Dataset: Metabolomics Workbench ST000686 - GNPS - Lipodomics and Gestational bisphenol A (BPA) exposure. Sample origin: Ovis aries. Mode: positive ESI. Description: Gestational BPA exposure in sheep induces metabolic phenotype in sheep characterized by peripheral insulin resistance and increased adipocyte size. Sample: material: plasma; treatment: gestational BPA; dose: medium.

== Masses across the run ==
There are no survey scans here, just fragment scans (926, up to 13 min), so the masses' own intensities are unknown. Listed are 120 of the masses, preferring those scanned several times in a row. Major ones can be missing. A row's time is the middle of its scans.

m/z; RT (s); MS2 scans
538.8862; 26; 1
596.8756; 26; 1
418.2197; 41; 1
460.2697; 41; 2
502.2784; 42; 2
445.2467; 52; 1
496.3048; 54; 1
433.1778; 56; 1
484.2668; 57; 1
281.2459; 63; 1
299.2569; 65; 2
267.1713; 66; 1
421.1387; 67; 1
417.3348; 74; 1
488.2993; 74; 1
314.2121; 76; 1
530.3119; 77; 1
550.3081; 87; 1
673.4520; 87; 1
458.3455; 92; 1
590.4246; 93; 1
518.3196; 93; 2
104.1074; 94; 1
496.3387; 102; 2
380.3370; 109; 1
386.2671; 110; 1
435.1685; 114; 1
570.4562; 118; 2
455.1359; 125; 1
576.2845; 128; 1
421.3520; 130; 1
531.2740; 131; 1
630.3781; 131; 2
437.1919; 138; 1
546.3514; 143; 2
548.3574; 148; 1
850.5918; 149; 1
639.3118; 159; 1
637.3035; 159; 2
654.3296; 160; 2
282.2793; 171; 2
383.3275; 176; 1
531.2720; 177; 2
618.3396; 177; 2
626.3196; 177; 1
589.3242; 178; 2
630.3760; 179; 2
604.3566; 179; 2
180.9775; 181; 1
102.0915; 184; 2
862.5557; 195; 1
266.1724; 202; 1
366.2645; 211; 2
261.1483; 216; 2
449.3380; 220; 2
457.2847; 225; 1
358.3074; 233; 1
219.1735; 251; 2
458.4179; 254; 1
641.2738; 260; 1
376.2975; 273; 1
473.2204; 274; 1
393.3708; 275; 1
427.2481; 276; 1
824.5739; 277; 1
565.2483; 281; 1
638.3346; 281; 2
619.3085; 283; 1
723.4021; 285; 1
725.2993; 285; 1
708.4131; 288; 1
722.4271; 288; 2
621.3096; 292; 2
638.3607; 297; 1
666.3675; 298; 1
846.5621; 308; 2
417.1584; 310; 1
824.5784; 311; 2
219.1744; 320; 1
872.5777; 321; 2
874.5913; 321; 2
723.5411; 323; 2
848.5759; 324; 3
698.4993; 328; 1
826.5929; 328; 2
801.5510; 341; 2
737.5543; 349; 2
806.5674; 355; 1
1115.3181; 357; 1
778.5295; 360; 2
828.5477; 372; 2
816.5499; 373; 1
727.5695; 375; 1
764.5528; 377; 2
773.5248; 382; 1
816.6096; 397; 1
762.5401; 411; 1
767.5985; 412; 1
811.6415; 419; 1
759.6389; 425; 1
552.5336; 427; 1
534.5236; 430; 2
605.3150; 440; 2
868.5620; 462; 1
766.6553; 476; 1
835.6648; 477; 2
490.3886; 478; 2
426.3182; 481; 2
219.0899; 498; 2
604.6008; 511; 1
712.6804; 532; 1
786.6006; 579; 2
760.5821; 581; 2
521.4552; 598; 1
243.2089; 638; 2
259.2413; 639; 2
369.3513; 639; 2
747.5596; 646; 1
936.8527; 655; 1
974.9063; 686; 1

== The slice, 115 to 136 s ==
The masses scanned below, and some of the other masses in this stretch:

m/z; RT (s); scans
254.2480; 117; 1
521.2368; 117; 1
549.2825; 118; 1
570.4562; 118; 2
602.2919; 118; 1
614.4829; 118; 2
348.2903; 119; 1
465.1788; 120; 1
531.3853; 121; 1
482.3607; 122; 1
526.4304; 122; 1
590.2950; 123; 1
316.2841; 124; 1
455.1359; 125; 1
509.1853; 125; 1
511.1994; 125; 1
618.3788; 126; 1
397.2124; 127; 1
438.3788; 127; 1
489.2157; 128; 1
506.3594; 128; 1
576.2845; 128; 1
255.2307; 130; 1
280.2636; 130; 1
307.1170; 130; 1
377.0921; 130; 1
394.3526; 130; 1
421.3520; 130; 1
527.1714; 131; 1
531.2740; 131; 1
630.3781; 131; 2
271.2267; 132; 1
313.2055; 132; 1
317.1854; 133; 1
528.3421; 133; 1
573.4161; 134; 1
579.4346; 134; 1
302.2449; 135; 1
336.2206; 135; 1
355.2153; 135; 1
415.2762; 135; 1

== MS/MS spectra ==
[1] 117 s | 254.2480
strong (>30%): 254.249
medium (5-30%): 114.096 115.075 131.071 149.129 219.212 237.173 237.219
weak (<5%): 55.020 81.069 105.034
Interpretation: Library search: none. No formula scored well. Small ions: 81.069 C6H9+.

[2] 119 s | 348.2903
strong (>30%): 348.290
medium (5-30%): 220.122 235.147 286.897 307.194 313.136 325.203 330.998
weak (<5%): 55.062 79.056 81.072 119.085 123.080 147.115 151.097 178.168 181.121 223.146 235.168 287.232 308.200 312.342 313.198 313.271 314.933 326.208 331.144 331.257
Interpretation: Ion formula probably C22H38NO2+. This scan alone may not settle the call.

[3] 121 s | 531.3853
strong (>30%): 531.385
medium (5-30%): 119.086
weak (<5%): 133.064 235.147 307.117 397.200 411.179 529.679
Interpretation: C27H56NaO8+; most likely C27H56O8 as [M+Na]+. No structure assigned. This ion alone may not settle the call. Estimated probability 0.86.

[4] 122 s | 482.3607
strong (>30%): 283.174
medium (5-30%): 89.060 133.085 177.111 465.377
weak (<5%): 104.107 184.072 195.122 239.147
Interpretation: Ion formula probably C24H53NO6P+.

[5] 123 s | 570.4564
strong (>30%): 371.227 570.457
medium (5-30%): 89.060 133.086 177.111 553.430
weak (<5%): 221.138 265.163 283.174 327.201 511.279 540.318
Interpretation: C29H64NO9+; most likely C29H60O9 as [M+NH4]+. No structure assigned. Estimated probability 0.96. Class: Organooxygen compounds.
Candidates for C29H60O9 [M+NH4]+, with the chance of each: CCCCCCCCCCCC(C)OCCOCCOCCOCCOCCOCCOCCOCCO: 23% | CCCCCCCCCCCCCOCCOCCOCCOCCOCCOCCOCCOCCO: 6% | CCCCCCC(CCCCCC)OCCOCCOCCOCCOCCOCCOCCOCCO (in silico): 3% | not listed: 68%

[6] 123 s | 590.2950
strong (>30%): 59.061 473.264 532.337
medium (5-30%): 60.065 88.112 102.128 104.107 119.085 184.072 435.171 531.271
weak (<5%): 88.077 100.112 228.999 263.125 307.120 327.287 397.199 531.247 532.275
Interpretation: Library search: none. No formula scored well. Small ions: 119.085 C9H11+, 104.107 C5H14NO+, 102.128 C6H16N+, 88.112 C5H14N+.

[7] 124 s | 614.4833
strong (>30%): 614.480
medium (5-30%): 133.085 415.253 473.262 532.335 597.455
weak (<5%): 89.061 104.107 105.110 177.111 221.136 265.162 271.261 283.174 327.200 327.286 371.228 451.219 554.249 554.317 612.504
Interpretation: Fragments: 597.455 C31H65O10+, 415.253 C18H39O10+, 177.111 C8H17O4+, 133.085 C6H13O3+. C31H68NO10+; most likely C31H64O10 as [M+NH4]+. No structure assigned. Estimated probability 0.85.
Candidates for C31H64O10 [M+NH4]+, with the chance of each: CCCCCCCCCCCCCOCCOCCOCCOCCOCCOCCOCCOCCOCCO: 17% | CC(C)CCCCCCCCCCOCCOCCOCCOCCOCCOCCOCCOCCOCCO: 7% | CCCCCCCCCCCC(C)OCCOCCOCCOCCOCCOCCOCCOCCOCCO (in silico): 6% | not listed: 70%

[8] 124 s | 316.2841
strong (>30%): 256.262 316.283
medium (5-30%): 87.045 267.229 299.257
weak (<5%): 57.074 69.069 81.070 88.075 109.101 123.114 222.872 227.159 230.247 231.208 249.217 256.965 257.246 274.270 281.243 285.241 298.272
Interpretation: Ion formula probably C18H38NO3+. This ion alone may not settle the call. Estimated probability 0.51.

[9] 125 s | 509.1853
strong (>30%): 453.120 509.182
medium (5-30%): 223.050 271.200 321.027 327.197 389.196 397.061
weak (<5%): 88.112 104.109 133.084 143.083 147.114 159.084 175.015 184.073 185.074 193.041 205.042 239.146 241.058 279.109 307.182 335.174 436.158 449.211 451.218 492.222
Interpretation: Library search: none. No formula scored well. Neutral losses: C4H8 to 453.120. Small ions: 88.112 C5H14N+.

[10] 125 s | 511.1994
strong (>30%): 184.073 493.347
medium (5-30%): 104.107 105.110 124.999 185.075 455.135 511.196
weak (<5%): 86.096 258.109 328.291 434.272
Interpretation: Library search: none. No formula scored well. Neutral losses: C4H8 to 455.135. Small ions: 104.107 C5H14NO+.

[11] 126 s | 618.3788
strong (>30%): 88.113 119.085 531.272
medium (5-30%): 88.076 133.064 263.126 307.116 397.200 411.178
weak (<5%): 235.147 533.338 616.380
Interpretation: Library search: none. No formula scored well. Small ions: 119.085 C9H11+, 88.076 C4H10NO+.

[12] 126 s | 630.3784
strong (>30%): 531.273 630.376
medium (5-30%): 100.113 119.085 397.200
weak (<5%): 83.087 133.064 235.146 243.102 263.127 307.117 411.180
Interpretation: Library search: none. Formula candidates: C39H52NO6+ 0.29. Small ions: 119.085 C9H11+, 100.113 C6H14N+.

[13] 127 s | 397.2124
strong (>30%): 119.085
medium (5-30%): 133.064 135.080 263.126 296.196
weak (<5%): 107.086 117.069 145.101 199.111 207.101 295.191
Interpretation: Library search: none. Formula candidates: C23H29N2O4+ 0.23. Small ions: 119.085 C9H11+.

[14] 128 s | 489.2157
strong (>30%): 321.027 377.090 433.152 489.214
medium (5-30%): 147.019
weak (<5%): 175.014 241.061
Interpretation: Ion formula probably C23H39O7P2+. This ion alone may not settle the call. Estimated probability 0.74.

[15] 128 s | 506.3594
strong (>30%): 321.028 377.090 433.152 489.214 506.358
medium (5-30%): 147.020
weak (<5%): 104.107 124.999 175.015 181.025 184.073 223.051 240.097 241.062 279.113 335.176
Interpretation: Peaks explained: 184.073 C5H15NO4P+, 147.020 C5H8O3P+. Ion formula probably C26H53NO6P+. Some main peaks are unassigned, so the spectrum may be mixed.

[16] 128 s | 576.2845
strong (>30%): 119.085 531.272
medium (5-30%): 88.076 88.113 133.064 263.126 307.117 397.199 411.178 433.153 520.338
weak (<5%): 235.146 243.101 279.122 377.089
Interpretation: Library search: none. No formula scored well. Small ions: 119.085 C9H11+, 88.113 C5H14N+, 88.076 C4H10NO+.

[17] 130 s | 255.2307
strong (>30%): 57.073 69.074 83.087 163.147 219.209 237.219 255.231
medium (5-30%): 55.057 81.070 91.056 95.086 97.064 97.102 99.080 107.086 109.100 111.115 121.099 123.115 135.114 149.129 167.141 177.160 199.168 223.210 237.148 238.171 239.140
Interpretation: Assigned product ions: 219.209 C16H27+, 97.102 C7H13+, 95.086 C7H11+. The ion is C16H31O2+.

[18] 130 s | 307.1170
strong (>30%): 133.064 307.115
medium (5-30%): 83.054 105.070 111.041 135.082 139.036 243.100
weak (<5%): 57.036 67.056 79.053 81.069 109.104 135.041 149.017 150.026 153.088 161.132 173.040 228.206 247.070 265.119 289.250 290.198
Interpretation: The ion is C16H19O6+. This scan alone may not settle the call. Estimated probability 0.95.

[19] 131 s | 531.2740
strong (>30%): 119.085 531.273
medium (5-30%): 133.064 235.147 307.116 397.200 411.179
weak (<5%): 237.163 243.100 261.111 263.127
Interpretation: Ion formula probably C33H39O6+. This ion alone may not settle the call. Estimated probability 0.67.

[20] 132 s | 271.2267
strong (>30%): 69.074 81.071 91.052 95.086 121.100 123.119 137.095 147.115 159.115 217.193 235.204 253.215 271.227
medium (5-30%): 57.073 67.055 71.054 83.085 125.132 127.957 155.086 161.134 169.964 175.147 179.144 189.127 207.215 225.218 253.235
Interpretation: Fragment formulas: 253.215 C16H29O2+, 235.204 C16H27O+, 147.115 C11H15+. The ion is C16H31O3+.

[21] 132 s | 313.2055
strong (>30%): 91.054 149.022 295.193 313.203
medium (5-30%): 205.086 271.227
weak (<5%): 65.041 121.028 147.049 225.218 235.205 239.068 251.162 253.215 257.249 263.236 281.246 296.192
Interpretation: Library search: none. No formula scored well. Neutral losses: H2O to 295.193. Small ions: 91.054 C7H7+.

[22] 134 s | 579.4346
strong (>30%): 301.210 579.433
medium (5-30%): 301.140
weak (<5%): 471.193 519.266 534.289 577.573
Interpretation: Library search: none. Formula candidates: C33H59N2O6+ 0.12.

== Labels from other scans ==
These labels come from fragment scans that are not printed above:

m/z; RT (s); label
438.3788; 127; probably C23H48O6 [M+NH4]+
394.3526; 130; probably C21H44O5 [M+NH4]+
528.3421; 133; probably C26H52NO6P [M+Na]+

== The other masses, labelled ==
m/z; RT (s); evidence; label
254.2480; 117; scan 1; not assigned
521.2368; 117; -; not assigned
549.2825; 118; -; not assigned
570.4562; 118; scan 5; probably C29H60O9 [M+NH4]+
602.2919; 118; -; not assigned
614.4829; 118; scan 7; probably C31H64O10 [M+NH4]+
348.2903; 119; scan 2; tentatively C22H38NO2+
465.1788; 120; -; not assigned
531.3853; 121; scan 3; probably C27H56O8 [M+Na]+
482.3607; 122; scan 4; tentatively C24H53NO6P+
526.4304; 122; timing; probably [M+NH4]+ of the molecule that gives 531.3853 (C27H56O8)
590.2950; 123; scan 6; not assigned
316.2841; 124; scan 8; tentatively C18H38NO3+
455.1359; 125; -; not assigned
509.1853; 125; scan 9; not assigned
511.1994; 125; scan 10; not assigned
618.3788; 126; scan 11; not assigned
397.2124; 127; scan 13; not assigned
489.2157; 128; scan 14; tentatively C23H39O7P2+
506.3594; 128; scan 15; tentatively C26H53NO6P+ (the spectrum may be mixed)
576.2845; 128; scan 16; not assigned
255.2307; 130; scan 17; probably C16H31O2+
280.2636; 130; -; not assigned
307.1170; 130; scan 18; probably C16H19O6+
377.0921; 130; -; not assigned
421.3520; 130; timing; probably [M+H]+ of the molecule that gives 438.3788 (C23H48O6)
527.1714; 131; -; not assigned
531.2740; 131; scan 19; tentatively C33H39O6+
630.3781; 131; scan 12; not assigned
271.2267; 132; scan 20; probably C16H31O3+
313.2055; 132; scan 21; not assigned
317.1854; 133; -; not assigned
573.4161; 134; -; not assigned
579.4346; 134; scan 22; not assigned
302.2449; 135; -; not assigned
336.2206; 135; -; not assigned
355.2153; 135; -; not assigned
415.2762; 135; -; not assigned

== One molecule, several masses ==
- At 121 s, 2 masses probably come from one molecule, C27H56O8: 531.3853 [M+Na]+ and 526.4304 [M+NH4]+.
- At 127 s, 2 masses probably come from one molecule, C23H48O6: 438.3788 [M+NH4]+ and 421.3520 [M+H]+.